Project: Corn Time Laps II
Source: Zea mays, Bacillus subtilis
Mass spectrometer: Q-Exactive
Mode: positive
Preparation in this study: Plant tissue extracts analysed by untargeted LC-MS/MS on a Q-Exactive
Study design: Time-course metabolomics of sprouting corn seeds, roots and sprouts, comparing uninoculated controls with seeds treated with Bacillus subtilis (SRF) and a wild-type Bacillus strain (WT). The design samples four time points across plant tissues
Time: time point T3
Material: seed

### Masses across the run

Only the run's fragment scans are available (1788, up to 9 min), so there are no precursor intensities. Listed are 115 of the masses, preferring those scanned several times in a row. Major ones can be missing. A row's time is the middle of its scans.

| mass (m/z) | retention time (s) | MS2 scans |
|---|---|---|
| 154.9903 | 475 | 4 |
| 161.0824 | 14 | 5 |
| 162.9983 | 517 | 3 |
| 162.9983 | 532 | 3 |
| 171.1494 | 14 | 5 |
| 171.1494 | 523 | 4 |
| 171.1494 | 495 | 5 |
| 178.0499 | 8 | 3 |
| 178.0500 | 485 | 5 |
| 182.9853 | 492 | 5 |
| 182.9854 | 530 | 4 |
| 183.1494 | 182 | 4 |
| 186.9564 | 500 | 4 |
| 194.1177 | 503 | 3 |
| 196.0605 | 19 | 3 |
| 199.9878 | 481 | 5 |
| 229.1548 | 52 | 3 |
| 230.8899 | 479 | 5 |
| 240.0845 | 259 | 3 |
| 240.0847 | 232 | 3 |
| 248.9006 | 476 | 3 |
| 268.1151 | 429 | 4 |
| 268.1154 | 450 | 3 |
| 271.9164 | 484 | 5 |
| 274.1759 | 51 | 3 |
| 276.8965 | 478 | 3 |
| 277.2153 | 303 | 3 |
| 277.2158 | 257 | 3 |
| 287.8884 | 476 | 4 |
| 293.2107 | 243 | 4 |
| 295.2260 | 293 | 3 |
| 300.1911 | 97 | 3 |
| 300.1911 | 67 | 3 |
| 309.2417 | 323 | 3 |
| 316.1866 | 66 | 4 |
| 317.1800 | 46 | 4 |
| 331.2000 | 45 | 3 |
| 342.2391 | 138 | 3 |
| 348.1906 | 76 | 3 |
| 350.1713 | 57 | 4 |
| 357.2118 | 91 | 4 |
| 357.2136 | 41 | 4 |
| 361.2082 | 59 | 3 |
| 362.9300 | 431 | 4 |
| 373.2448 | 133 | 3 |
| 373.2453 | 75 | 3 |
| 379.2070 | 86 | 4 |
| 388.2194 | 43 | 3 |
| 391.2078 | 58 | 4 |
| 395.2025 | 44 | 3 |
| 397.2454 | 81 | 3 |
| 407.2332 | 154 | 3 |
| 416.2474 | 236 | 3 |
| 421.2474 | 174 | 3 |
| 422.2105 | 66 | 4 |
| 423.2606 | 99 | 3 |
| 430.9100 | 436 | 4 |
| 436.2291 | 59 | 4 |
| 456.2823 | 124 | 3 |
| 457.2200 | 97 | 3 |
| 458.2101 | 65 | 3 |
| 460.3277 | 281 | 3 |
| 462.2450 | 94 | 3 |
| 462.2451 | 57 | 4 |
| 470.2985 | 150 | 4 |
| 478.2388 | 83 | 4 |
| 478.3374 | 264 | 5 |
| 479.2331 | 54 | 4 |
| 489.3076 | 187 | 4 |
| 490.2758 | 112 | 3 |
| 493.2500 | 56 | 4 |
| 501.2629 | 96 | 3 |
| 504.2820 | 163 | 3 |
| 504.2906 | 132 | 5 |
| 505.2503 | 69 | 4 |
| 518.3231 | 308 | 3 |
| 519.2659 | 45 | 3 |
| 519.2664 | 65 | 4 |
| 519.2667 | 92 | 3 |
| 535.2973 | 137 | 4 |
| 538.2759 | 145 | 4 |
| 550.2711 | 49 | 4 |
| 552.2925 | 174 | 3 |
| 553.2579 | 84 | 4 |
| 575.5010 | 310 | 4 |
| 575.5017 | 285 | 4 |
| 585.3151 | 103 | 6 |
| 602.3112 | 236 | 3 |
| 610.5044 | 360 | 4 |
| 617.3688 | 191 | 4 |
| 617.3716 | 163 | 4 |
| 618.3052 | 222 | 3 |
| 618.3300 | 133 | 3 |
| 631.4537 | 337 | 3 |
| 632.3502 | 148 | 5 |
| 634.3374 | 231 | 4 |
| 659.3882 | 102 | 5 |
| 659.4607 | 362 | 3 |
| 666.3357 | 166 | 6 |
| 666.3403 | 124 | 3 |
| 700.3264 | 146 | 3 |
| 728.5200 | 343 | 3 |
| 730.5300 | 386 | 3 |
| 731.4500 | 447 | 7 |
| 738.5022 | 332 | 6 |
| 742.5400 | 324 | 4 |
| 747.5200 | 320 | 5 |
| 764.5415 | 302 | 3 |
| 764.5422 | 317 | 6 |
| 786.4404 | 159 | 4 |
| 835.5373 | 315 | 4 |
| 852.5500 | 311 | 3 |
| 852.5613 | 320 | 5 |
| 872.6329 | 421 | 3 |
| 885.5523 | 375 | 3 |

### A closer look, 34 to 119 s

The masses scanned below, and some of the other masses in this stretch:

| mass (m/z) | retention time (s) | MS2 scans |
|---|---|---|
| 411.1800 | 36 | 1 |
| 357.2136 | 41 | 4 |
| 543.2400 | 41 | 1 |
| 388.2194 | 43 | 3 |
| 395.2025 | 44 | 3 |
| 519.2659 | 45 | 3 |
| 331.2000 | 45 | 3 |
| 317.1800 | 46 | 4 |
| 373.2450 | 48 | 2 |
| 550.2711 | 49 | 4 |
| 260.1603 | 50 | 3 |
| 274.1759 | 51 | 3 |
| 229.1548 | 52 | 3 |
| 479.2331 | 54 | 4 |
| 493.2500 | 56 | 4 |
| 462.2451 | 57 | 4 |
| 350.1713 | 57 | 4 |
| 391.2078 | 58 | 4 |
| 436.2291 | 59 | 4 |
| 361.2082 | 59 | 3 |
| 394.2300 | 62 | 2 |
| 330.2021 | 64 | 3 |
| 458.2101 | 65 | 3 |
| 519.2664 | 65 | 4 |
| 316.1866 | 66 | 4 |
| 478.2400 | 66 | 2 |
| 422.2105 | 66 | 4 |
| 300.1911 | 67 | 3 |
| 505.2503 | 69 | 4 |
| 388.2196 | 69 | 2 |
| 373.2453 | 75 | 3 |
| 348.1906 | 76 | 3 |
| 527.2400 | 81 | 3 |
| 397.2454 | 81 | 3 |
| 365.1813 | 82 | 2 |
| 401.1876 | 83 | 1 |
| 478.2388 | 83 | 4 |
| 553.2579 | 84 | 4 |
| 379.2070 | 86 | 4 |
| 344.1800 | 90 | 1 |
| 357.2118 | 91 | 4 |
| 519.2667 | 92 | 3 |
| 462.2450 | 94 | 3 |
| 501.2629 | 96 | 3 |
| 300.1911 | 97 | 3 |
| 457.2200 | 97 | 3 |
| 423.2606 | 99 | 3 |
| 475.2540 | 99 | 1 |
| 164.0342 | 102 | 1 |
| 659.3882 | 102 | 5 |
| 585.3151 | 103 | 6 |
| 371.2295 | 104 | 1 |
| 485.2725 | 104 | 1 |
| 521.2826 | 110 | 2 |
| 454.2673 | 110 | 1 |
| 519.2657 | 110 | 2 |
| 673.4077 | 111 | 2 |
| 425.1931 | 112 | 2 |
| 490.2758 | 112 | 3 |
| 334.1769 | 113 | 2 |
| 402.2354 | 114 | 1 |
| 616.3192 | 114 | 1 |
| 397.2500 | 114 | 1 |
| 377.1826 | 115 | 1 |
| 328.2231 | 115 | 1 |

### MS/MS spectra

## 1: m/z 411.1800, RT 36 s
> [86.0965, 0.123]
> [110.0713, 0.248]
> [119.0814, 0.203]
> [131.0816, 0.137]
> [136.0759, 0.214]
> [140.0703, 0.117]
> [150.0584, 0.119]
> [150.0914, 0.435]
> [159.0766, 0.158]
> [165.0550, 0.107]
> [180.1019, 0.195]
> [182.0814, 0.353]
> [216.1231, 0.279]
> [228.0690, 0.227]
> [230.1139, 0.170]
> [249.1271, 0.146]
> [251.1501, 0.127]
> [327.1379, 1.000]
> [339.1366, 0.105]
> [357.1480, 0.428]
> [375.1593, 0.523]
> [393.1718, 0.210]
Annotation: Best ion formula, uncertain: C16H31N2O8S+. Estimated probability 0.67.
Annotated peaks:
86.0965 = C5H12N+
119.0814 = C4H11N2O2+
131.0816 = C5H11N2O2+
136.0759 = C8H10NO+
140.0703 = C7H10NO2+
150.0584 = C5H12NO2S+
150.0914 = C9H12NO+
159.0766 = C6H11N2O3+
165.0550 = C9H9O3+
180.1019 = C10H14NO2+
182.0814 = C9H12NO3+
216.1231 = C10H18NO4+
249.1271 = C10H21N2O3S+
251.1501 = C11H23O6+
327.1379 = C15H23N2O4S+
339.1366 = C16H23N2O4S+
357.1480 = C16H25N2O5S+
375.1593 = C16H27N2O6S+

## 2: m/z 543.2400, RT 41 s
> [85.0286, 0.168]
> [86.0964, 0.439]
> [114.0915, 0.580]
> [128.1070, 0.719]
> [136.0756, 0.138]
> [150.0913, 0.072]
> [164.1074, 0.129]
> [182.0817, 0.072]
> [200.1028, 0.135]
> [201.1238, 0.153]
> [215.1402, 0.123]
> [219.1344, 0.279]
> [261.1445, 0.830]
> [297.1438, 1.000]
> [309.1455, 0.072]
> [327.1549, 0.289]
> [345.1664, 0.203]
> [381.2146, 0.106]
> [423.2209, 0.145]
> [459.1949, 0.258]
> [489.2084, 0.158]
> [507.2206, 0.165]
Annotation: Mass differences fit 2 H2O to 507.2206, 3 H2O to 489.2084, C12H20O10 to 219.1344. Low-mass fragments fit 164.1074 C10H14NO+, 114.0915 C6H12NO+, 86.0964 C5H12N+, 85.0286 C4H5O2+. Possible markers: 86.0964 (leucine or isoleucine immonium). No formula scored well. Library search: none.

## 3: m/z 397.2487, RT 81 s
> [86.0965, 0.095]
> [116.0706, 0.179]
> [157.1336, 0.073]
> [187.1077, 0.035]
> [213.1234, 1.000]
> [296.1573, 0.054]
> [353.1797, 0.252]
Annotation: Tentative formulas, best first: C24H33N2O3+, score 0.66. The first would be C24H32N2O3 as [M+H]+. Assuming C24H33N2O3+: assigned ions: 213.1234 C10H17N2O3+, 157.1336 C8H17N2O+, 116.0706 C5H10NO2+, 86.0965 C5H12N+. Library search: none.

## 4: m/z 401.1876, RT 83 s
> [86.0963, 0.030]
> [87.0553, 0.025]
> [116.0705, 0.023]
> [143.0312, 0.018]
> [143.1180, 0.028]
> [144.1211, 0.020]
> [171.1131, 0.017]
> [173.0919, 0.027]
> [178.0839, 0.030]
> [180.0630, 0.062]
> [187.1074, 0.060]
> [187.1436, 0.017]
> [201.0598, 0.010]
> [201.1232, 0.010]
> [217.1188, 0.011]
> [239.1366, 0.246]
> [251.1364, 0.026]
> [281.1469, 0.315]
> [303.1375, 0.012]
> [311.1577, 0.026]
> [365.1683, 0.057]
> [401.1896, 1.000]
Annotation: Mass differences fit 2 H2O to 365.1683, C6H10O5 to 239.1366. Low-mass fragments fit 173.0919 C7H13N2O3+, 143.1180 C7H15N2O+, 116.0705 C5H10NO2+, 87.0553 C3H7N2O+, 86.0963 C5H12N+. No formula scored well. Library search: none.

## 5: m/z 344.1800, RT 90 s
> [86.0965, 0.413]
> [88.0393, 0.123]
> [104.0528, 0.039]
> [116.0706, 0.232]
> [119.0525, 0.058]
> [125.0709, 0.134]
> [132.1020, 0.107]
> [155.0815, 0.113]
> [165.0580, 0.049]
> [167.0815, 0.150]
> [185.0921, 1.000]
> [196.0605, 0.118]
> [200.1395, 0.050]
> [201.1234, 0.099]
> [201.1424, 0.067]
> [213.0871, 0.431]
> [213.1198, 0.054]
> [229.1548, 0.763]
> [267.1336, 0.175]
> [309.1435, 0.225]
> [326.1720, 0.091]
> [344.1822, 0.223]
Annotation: Tentatively Asp-Pro-Ile, CCC(C)C(NC(=O)C1CCCN1C(=O)C(N)CC(=O)O)C(=O)O or a related isomer (C15H25N3O6, [M+H]+). Estimated probability 0.52.
Annotated peaks:
86.0965 = C5H12N+
88.0393 = C3H6NO2+
116.0706 = C5H10NO2+
125.0709 = C6H9N2O+
132.1020 = C6H14NO2+
155.0815 = C7H11N2O2+
167.0815 = C8H11N2O2+
185.0921 = C8H13N2O3+
196.0605 = C9H10NO4+
200.1395 = C9H18N3O2+
201.1234 = C9H17N2O3+
213.0871 = C9H13N2O4+
229.1548 = C11H21N2O3+
267.1336 = C13H19N2O4+
309.1435 = C15H21N2O5+
326.1720 = C15H24N3O5+
344.1822 = C15H26N3O6+ (precursor)
Ranked candidates for C15H25N3O6 [M+H]+:
0.34 Asp-Pro-Ile, CCC(C)C(NC(=O)C1CCCN1C(=O)C(N)CC(=O)O)C(=O)O
0.16 Asp-Pro-Leu, CC(C)CC(NC(=O)C1CCCN1C(=O)C(N)CC(=O)O)C(=O)O
0.50 none of these

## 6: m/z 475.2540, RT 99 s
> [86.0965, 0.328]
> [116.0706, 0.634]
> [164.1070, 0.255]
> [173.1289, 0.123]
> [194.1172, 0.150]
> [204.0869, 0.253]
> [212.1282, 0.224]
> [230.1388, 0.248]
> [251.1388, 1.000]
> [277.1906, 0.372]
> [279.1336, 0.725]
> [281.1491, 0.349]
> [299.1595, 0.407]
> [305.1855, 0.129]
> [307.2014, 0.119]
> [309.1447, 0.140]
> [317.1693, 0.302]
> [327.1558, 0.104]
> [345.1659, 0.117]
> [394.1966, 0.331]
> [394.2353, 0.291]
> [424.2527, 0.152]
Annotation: Best ion formula, uncertain: C22H36N4NaO6+. Another ion of the same compound would help confirm this. Estimated probability 0.51.
Annotated peaks:
86.0965 = C5H12N+
116.0706 = C5H10NO2+
164.1070 = C10H14NO+
173.1289 = C8H17N2O2+
194.1172 = C11H16NO2+
204.0869 = C8H14NO5+
212.1282 = C11H18NO3+
230.1388 = C11H20NO4+
251.1388 = C13H19N2O3+
277.1906 = C16H25N2O2+
279.1336 = C14H19N2O4+
281.1491 = C14H21N2O4+
299.1595 = C14H23N2O5+
305.1855 = C17H25N2O3+
307.2014 = C17H27N2O3+

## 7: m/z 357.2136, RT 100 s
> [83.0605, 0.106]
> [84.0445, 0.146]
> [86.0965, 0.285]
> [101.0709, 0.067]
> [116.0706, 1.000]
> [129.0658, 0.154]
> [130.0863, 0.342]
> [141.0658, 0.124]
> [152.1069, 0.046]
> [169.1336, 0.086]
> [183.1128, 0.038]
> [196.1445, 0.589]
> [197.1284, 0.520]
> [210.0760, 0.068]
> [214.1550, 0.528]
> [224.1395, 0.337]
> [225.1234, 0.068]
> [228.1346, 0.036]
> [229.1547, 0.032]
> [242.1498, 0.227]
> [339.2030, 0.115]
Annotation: C16H29N4O5+; most likely C16H28N4O5 as [M+H]+. No structure assigned. Estimated probability 0.99. Likely class: Carboxylic acids and derivatives.
Annotated peaks:
83.0605 = C4H7N2+
84.0445 = C4H6NO+
86.0965 = C5H12N+
101.0709 = C4H9N2O+
116.0706 = C5H10NO2+
129.0658 = C5H9N2O2+
130.0863 = C6H12NO2+
141.0658 = C6H9N2O2+
152.1069 = C9H14NO+
169.1336 = C9H17N2O+
196.1445 = C10H18N3O+
197.1284 = C10H17N2O2+
210.0760 = C10H12NO4+
214.1550 = C10H20N3O2+
224.1395 = C11H18N3O2+
225.1234 = C11H17N2O3+
242.1498 = C11H20N3O3+
339.2030 = C16H27N4O4+
Ranked candidates for C16H28N4O5 [M+H]+:
0.46 Gln-Leu-Pro, CC(C)CC(NC(=O)C(N)CCC(N)=O)C(=O)N1CCCC1C(=O)O
0.12 Gln-Ile-Pro, CCC(C)C(NC(=O)C(N)CCC(N)=O)C(=O)N1CCCC1C(=O)O
0.42 none of these

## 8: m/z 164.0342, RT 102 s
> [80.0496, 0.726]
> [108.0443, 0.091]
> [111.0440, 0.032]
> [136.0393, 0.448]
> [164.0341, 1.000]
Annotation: Composition C8H6NO3+; not identified further. Estimated probability 1.00.
Annotated peaks:
80.0496 = C5H6N+
108.0443 = C6H6NO+
136.0393 = C7H6NO2+
164.0341 = C8H6NO3+ (precursor)

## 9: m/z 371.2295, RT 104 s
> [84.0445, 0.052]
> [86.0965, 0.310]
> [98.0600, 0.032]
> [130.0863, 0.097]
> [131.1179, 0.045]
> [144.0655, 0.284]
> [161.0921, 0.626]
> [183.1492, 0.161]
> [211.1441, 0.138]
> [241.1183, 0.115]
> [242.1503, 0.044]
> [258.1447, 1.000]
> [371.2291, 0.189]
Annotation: C17H31N4O5+; most likely C17H30N4O5 as [M+H]+. No structure assigned. Estimated probability 0.99. Likely class: Carboxylic acids and derivatives.
Annotated peaks:
84.0445 = C4H6NO+
86.0965 = C5H12N+
130.0863 = C6H12NO2+
131.1179 = C6H15N2O+
144.0655 = C6H10NO3+
161.0921 = C6H13N2O3+
183.1492 = C10H19N2O+
211.1441 = C11H19N2O2+
241.1183 = C11H17N2O4+
242.1503 = C11H20N3O3+
258.1447 = C11H20N3O4+
371.2291 = C17H31N4O5+ (precursor)
Ranked candidates for C17H30N4O5 [M+H]+:
0.06 COC(=O)C(CCC(N)=O)NC(=O)C1CCCN1C(=O)C(N)CC(C)C (in silico)
0.06 CCC(C)C(N)C(=O)N1CCCC1C(=O)NC(CCC(N)=O)C(=O)OC (in silico)
0.88 none of these

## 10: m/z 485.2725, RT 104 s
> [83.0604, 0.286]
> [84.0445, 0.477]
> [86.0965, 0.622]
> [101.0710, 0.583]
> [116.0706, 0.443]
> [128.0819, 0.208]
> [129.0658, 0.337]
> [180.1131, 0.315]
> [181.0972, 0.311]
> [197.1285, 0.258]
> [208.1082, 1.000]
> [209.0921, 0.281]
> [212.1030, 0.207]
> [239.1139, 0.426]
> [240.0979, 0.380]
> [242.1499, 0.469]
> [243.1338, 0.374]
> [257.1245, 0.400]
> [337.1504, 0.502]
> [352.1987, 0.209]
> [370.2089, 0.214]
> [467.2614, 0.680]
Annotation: C21H37N6O7+; most likely C21H36N6O7 as [M+H]+. No structure assigned. Estimated probability 0.93. Likely class: Polypeptides.
Annotated peaks:
83.0604 = C4H7N2+
84.0445 = C4H6NO+
86.0965 = C5H12N+
101.0710 = C4H9N2O+
116.0706 = C5H10NO2+
128.0819 = C5H10N3O+
129.0658 = C5H9N2O2+
180.1131 = C9H14N3O+
181.0972 = C9H13N2O2+
197.1285 = C10H17N2O2+
208.1082 = C10H14N3O2+
209.0921 = C10H13N2O3+
212.1030 = C9H14N3O3+
240.0979 = C10H14N3O4+
242.1499 = C11H20N3O3+
243.1338 = C11H19N2O4+
257.1245 = C10H17N4O4+
337.1504 = C15H21N4O5+
352.1987 = C16H26N5O4+
370.2089 = C16H28N5O5+
467.2614 = C21H35N6O6+

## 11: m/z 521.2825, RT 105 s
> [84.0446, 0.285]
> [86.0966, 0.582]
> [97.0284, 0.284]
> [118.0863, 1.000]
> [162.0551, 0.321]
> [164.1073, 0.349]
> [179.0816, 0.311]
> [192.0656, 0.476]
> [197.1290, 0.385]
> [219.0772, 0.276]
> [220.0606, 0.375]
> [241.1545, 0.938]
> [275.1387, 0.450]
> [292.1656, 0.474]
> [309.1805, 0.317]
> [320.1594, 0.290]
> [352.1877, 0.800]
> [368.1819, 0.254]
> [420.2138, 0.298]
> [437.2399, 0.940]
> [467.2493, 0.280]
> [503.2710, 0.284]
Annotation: Mass differences fit H2O to 503.2710, 3 H2O to 467.2493. Low-mass fragments fit 164.1073 C10H14NO+, 118.0863 C5H12NO2+, 86.0966 C5H12N+, 84.0446 C4H6NO+. Possible markers: 86.0966 (leucine or isoleucine immonium), 84.0446 (glutamate or glutamine fragment). Tentative formulas, best first: C22H41N4O10+, score 0.14. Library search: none.

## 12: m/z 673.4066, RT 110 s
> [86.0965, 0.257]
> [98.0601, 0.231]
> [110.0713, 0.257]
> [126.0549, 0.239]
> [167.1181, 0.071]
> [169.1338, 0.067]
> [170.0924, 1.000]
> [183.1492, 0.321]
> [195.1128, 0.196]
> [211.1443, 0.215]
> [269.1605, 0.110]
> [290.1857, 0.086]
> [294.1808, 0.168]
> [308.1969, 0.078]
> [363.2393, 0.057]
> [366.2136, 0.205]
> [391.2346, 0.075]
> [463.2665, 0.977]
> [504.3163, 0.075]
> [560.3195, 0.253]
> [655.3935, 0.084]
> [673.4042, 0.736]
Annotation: Low-mass fragments fit 169.1338 C9H17N2O+, 167.1181 C9H15N2O+, 110.0713 C5H8N3+, 86.0965 C5H12N+. Possible markers: 110.0713 (histidine immonium), 86.0965 (leucine or isoleucine immonium). No formula scored well. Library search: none.

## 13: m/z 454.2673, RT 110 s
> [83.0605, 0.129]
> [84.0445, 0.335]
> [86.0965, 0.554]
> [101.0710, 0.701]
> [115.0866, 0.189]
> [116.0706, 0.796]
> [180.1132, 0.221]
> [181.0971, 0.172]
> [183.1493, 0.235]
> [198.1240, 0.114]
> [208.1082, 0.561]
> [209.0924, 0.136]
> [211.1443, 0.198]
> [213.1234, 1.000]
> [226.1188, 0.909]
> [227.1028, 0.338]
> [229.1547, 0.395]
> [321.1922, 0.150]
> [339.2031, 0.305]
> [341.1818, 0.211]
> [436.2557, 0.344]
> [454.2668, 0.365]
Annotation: C21H36N5O6+; most likely C21H35N5O6 as [M+H]+. No structure assigned. Estimated probability 0.93.
Annotated peaks:
83.0605 = C4H7N2+
84.0445 = C4H6NO+
86.0965 = C5H12N+
101.0710 = C4H9N2O+
115.0866 = C5H11N2O+
116.0706 = C5H10NO2+
180.1132 = C9H14N3O+
181.0971 = C9H13N2O2+
183.1493 = C10H19N2O+
198.1240 = C9H16N3O2+
208.1082 = C10H14N3O2+
209.0924 = C10H13N2O3+
211.1443 = C11H19N2O2+
213.1234 = C10H17N2O3+
226.1188 = C10H16N3O3+
227.1028 = C10H15N2O4+
229.1547 = C11H21N2O3+
321.1922 = C16H25N4O3+
339.2031 = C16H27N4O4+
341.1818 = C15H25N4O5+
436.2557 = C21H34N5O5+
454.2668 = C21H36N5O6+ (precursor)

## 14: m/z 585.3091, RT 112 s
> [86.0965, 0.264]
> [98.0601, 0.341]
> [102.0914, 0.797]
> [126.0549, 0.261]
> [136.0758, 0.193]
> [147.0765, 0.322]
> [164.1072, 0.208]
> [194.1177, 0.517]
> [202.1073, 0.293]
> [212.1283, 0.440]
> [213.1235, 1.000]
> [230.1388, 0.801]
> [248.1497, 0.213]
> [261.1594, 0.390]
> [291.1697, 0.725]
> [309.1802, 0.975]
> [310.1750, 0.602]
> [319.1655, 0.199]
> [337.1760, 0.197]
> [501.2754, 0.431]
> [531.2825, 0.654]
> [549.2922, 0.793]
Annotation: C27H45N4O10+; most likely C27H44N4O10 as [M+H]+. No structure assigned. Estimated probability 0.85.
Annotated peaks:
86.0965 = C5H12N+
98.0601 = C5H8NO+
102.0914 = C5H12NO+
126.0549 = C6H8NO2+
136.0758 = C8H10NO+
147.0765 = C5H11N2O3+
164.1072 = C10H14NO+
194.1177 = C11H16NO2+
202.1073 = C9H16NO4+
212.1283 = C11H18NO3+
213.1235 = C10H17N2O3+
230.1388 = C11H20NO4+
248.1497 = C11H22NO5+
261.1594 = C15H21N2O2+
291.1697 = C16H23N2O3+
309.1802 = C16H25N2O4+
310.1750 = C15H24N3O4+
319.1655 = C17H23N2O4+
337.1760 = C17H25N2O5+
531.2825 = C27H39N4O7+
549.2922 = C27H41N4O8+
Ranked candidates for C27H44N4O10 [M+H]+:
0.11 CC(C)CC(NCC(=O)C(O)C(O)C(O)CO)C(=O)N1CCCC1C(=O)N1CCCC1C(=O)N1CCCC1C(=O)O (in silico)
0.03 CCC(C)C(NCC(=O)C(O)C(O)C(O)CO)C(=O)N1CCCC1C(=O)N1CCCC1C(=O)N1CCCC1C(=O)O (in silico)
0.86 none of these

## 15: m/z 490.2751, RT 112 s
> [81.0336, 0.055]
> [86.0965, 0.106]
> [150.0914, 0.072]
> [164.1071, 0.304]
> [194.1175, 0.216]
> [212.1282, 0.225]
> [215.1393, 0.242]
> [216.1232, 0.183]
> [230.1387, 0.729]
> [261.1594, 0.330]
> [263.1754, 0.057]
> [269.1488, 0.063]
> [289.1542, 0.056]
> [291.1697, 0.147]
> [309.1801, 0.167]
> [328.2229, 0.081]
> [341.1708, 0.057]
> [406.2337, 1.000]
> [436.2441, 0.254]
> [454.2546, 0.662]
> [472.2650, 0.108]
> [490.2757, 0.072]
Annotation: C22H40N3O9+; most likely C22H39N3O9 as [M+H]+. No structure assigned. Estimated probability 0.79. Likely class: Carboxylic acids and derivatives.
Annotated peaks:
81.0336 = C5H5O+
86.0965 = C5H12N+
150.0914 = C9H12NO+
164.1071 = C10H14NO+
194.1175 = C11H16NO2+
212.1282 = C11H18NO3+
215.1393 = C10H19N2O3+
216.1232 = C10H18NO4+
230.1387 = C11H20NO4+
261.1594 = C15H21N2O2+
263.1754 = C15H23N2O2+
269.1488 = C13H21N2O4+
309.1801 = C16H25N2O4+
328.2229 = C16H30N3O4+
341.1708 = C16H25N2O6+
406.2337 = C21H32N3O5+
436.2441 = C22H34N3O6+
454.2546 = C22H36N3O7+
472.2650 = C22H38N3O8+
490.2757 = C22H40N3O9+ (precursor)

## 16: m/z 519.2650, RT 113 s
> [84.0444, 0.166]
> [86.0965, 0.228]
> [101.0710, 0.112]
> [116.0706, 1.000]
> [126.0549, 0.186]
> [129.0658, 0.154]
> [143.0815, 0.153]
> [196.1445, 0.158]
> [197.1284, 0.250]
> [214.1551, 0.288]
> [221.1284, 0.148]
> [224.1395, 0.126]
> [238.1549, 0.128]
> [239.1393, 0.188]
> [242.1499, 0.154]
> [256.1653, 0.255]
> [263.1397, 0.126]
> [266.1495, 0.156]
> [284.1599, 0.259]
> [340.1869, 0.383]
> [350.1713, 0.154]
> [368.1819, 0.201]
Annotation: C22H39N4O10+; most likely C22H38N4O10 as [M+H]+. No structure assigned. Estimated probability 0.94. Likely class: Carboxylic acids and derivatives.
Annotated peaks:
84.0444 = C4H6NO+
86.0965 = C5H12N+
101.0710 = C4H9N2O+
116.0706 = C5H10NO2+
126.0549 = C6H8NO2+
129.0658 = C5H9N2O2+
143.0815 = C6H11N2O2+
196.1445 = C10H18N3O+
197.1284 = C10H17N2O2+
214.1551 = C10H20N3O2+
221.1284 = C12H17N2O2+
224.1395 = C11H18N3O2+
238.1549 = C12H20N3O2+
239.1393 = C12H19N2O3+
242.1499 = C11H20N3O3+
256.1653 = C12H22N3O3+
263.1397 = C14H19N2O3+
266.1495 = C13H20N3O3+
284.1599 = C13H22N3O4+
340.1869 = C16H26N3O5+
350.1713 = C19H26O6+•
368.1819 = C17H26N3O6+

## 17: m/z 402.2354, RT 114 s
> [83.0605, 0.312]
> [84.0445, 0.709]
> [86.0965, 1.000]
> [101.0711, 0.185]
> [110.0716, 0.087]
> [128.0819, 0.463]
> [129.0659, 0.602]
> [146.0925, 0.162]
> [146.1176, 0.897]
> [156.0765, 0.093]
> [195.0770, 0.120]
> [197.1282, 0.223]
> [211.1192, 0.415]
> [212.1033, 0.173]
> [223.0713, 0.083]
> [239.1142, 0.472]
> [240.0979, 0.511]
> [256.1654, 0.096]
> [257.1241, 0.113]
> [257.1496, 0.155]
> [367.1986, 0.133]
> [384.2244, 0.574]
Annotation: C17H32N5O6+; most likely C17H31N5O6 as [M+H]+. No structure assigned. Estimated probability 1.00. Likely class: Polypeptides.
Annotated peaks:
83.0605 = C4H7N2+
84.0445 = C4H6NO+
86.0965 = C5H12N+
101.0711 = C4H9N2O+
110.0716 = C5H8N3+
128.0819 = C5H10N3O+
129.0659 = C5H9N2O2+
146.0925 = C5H12N3O2+
146.1176 = C7H16NO2+
156.0765 = C6H10N3O2+
195.0770 = C9H11N2O3+
197.1282 = C10H17N2O2+
211.1192 = C9H15N4O2+
212.1033 = C9H14N3O3+
239.1142 = C10H15N4O3+
240.0979 = C10H14N3O4+
256.1654 = C12H22N3O3+
257.1241 = C10H17N4O4+
257.1496 = C12H21N2O4+
367.1986 = C17H27N4O5+
384.2244 = C17H30N5O5+
Ranked candidates for C17H31N5O6 [M+H]+:
0.13 COC(=O)C(CC(C)C)NC(=O)C(CCC(N)=O)NC(=O)C(N)CCC(N)=O (in silico)
0.03 CCC(C)C(NC(=O)C(CCC(N)=O)NC(=O)C(N)CCC(N)=O)C(=O)OC (in silico)
0.84 none of these

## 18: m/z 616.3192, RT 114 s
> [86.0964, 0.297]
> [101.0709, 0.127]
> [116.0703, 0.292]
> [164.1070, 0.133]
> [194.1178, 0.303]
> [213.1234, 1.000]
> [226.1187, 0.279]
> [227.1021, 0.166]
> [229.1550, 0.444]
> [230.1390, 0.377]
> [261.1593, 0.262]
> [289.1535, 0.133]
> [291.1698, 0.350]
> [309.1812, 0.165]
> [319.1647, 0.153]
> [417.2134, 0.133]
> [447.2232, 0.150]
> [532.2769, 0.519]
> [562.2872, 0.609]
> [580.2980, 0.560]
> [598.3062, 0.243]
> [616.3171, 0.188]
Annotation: Best ion formula, uncertain: C27H46N5O11+. Estimated probability 0.67.
Annotated peaks:
86.0964 = C5H12N+
101.0709 = C4H9N2O+
116.0703 = C5H10NO2+
164.1070 = C10H14NO+
194.1178 = C11H16NO2+
213.1234 = C10H17N2O3+
226.1187 = C10H16N3O3+
227.1021 = C10H15N2O4+
229.1550 = C11H21N2O3+
261.1593 = C15H21N2O2+
291.1698 = C16H23N2O3+
309.1812 = C16H25N2O4+
319.1647 = C17H23N2O4+
417.2134 = C20H33O9+
447.2232 = C21H35O10+
562.2872 = C27H40N5O8+
580.2980 = C27H42N5O9+
598.3062 = C27H44N5O10+
616.3171 = C27H46N5O11+ (precursor)
Ranked candidates for C27H45N5O11 [M+H]+:
0.11 CC(C)CC(NCC(=O)C(O)C(O)C(O)CO)C(=O)NC(CCC(N)=O)C(=O)N1CCCC1C(=O)N1CCCC1C(=O)O (in silico)
0.89 none of these

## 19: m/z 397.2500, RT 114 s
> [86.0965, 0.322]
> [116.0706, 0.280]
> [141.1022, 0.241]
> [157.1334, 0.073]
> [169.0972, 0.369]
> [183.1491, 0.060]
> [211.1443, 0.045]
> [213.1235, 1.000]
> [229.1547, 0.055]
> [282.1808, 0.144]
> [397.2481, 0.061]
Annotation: Low-mass fragments fit 116.0706 C5H10NO2+, 86.0965 C5H12N+. Possible markers: 86.0965 (leucine or isoleucine immonium). Tentative formulas, best first: C24H33N2O3+, score 0.16. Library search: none.

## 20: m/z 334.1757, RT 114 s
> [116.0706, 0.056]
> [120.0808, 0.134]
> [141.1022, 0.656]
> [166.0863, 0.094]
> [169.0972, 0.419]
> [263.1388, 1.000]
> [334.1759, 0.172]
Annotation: [M+H]+ of C17H23N3O4; probably Ala-Pro-Phe, CC(N)C(=O)N1CCCC1C(=O)NC(Cc1ccccc1)C(=O)O or a near isomer. Estimated probability 0.74.
Annotated peaks:
116.0706 = C5H10NO2+
120.0808 = C8H10N+
141.1022 = C7H13N2O+
166.0863 = C9H12NO2+
169.0972 = C8H13N2O2+
263.1388 = C14H19N2O3+
334.1759 = C17H24N3O4+ (precursor)

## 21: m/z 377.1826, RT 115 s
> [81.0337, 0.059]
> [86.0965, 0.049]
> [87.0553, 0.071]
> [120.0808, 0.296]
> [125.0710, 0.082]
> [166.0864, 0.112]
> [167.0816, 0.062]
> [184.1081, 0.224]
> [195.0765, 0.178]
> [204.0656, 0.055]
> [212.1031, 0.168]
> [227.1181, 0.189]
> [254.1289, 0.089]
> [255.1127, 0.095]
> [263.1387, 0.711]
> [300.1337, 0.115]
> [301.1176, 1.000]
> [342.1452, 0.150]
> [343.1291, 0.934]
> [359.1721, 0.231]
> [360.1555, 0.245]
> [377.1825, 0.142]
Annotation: Tentatively Asn-Pro-Phe, NC(=O)CC(N)C(=O)N1CCCC1C(=O)NC(Cc1ccccc1)C(=O)O or a related isomer (C18H24N4O5, [M+H]+). Estimated probability 0.60.
Annotated peaks:
81.0337 = C5H5O+
86.0965 = C5H12N+
87.0553 = C3H7N2O+
120.0808 = C8H10N+
125.0710 = C6H9N2O+
166.0864 = C9H12NO2+
167.0816 = C8H11N2O2+
184.1081 = C8H14N3O2+
195.0765 = C9H11N2O3+
204.0656 = C11H10NO3+
212.1031 = C9H14N3O3+
227.1181 = C14H15N2O+
254.1289 = C15H16N3O+
255.1127 = C15H15N2O2+
263.1387 = C14H19N2O3+
300.1337 = C16H18N3O3+
301.1176 = C16H17N2O4+
342.1452 = C18H20N3O4+
359.1721 = C18H23N4O4+
360.1555 = C18H22N3O5+
377.1825 = C18H25N4O5+ (precursor)

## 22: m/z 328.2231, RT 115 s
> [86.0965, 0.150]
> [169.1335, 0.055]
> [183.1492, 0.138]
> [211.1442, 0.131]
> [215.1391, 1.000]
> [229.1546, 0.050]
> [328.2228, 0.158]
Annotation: C16H30N3O4+; most likely C16H29N3O4 as [M+H]+. No structure assigned. Estimated probability 1.00.
Annotated peaks:
86.0965 = C5H12N+
169.1335 = C9H17N2O+
183.1492 = C10H19N2O+
211.1442 = C11H19N2O2+
215.1391 = C10H19N2O3+
229.1546 = C11H21N2O3+
328.2228 = C16H30N3O4+ (precursor)
Ranked candidates for C16H29N3O4 [M+H]+:
0.45 Ile-Pro-Val, CCC(C)C(N)C(=O)N1CCCC1C(=O)NC(C(=O)O)C(C)C
0.07 Leu-Pro-Val, CC(C)CC(N)C(=O)N1CCCC1C(=O)NC(C(=O)O)C(C)C
0.48 none of these

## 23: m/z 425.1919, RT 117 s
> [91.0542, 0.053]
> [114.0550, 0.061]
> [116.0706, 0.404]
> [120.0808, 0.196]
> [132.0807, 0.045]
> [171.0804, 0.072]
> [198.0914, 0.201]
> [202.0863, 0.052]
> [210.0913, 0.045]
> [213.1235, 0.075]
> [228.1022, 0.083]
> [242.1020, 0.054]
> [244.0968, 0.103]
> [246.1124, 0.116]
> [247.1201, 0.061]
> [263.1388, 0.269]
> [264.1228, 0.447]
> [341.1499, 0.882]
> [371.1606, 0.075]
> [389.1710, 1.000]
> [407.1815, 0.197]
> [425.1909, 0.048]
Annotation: C20H29N2O8+; most likely C20H28N2O8 as [M+H]+. No structure assigned. Estimated probability 0.95. Likely class: Carboxylic acids and derivatives.
Annotated peaks:
91.0542 = C7H7+
114.0550 = C5H8NO2+
116.0706 = C5H10NO2+
120.0808 = C8H10N+
132.0807 = C9H10N+
171.0804 = C12H11O+
198.0914 = C13H12NO+
202.0863 = C12H12NO2+
210.0913 = C14H12NO+
213.1235 = C10H17N2O3+
228.1022 = C14H14NO2+
242.1020 = C11H16NO5+
244.0968 = C14H14NO3+
246.1124 = C14H16NO3+
263.1388 = C14H19N2O3+
264.1228 = C14H18NO4+
341.1499 = C19H21N2O4+
371.1606 = C20H23N2O5+
389.1710 = C20H25N2O6+
407.1815 = C20H27N2O7+
425.1909 = C20H29N2O8+ (precursor)
Ranked candidates for C20H28N2O8 [M+H]+:
0.13 O=C(CNC(Cc1ccccc1)C(=O)N1CCCC1C(=O)O)C(O)C(O)C(O)CO (in silico)
0.04 O=C(O)C1CCCN1C(=O)C(Cc1ccccc1)NCC1(O)OC(CO)C(O)C1O (in silico)
0.83 none of these

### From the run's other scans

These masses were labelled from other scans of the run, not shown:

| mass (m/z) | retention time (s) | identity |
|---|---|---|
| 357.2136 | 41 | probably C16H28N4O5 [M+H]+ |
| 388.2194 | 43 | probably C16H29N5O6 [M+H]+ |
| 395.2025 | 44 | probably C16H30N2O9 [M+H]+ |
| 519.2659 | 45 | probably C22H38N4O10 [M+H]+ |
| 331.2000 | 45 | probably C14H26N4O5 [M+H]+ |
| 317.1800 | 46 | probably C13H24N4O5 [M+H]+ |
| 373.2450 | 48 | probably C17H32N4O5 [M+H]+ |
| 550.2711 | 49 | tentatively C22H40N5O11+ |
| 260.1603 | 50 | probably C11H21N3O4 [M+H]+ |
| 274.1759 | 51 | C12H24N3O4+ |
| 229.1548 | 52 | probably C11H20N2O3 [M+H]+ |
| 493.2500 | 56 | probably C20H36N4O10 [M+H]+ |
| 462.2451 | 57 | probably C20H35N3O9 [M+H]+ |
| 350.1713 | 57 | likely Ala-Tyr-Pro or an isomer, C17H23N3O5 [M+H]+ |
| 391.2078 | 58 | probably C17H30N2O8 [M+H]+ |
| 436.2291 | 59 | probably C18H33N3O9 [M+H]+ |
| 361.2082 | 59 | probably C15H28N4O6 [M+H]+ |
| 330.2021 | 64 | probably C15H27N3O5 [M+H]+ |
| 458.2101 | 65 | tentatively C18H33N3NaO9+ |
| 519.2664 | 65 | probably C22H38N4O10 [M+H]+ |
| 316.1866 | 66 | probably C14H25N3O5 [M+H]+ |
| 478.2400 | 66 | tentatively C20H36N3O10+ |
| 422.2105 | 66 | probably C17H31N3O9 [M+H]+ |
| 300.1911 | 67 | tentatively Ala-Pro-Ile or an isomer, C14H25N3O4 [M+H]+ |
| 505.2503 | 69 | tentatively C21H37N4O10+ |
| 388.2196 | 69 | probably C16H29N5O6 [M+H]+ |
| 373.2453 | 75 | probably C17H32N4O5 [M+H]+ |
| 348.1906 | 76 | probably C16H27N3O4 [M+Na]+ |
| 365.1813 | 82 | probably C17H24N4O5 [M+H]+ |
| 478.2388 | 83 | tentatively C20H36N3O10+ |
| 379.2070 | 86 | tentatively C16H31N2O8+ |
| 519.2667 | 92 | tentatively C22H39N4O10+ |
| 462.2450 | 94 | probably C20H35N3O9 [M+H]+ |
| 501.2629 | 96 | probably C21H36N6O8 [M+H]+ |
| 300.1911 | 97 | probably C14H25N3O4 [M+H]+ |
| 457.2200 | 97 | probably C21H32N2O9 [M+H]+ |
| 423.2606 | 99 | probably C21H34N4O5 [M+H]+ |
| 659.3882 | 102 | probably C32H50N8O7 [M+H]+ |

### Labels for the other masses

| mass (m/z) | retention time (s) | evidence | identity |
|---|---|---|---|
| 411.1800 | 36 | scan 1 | tentatively C16H31N2O8S+ |
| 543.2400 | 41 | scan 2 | unknown |
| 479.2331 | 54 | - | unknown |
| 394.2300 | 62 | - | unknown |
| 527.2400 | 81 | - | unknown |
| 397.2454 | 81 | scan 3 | unknown |
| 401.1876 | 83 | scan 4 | unknown |
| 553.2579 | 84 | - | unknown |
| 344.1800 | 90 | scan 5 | tentatively Asp-Pro-Ile or an isomer, C15H25N3O6 [M+H]+ |
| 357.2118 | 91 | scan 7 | probably C16H28N4O5 [M+H]+ |
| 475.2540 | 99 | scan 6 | tentatively C22H36N4NaO6+ |
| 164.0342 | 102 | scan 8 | C8H6NO3+ |
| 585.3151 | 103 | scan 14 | probably C27H44N4O10 [M+H]+ |
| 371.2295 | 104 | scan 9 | probably C17H30N4O5 [M+H]+ |
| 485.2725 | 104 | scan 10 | probably C21H36N6O7 [M+H]+ |
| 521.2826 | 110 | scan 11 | unknown |
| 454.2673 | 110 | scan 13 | probably C21H35N5O6 [M+H]+ |
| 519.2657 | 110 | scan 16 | probably C22H38N4O10 [M+H]+ |
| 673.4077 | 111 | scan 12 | unknown |
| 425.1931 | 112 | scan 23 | probably C20H28N2O8 [M+H]+ |
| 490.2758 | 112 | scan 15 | probably C22H39N3O9 [M+H]+ |
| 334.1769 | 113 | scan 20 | likely Ala-Pro-Phe or an isomer, C17H23N3O4 [M+H]+ |
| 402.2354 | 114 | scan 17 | probably C17H31N5O6 [M+H]+ |
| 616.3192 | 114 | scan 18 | tentatively C27H46N5O11+ |
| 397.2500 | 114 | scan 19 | unknown |
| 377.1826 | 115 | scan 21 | tentatively Asn-Pro-Phe or an isomer, C18H24N4O5 [M+H]+ |
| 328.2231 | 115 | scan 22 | probably C16H29N3O4 [M+H]+ |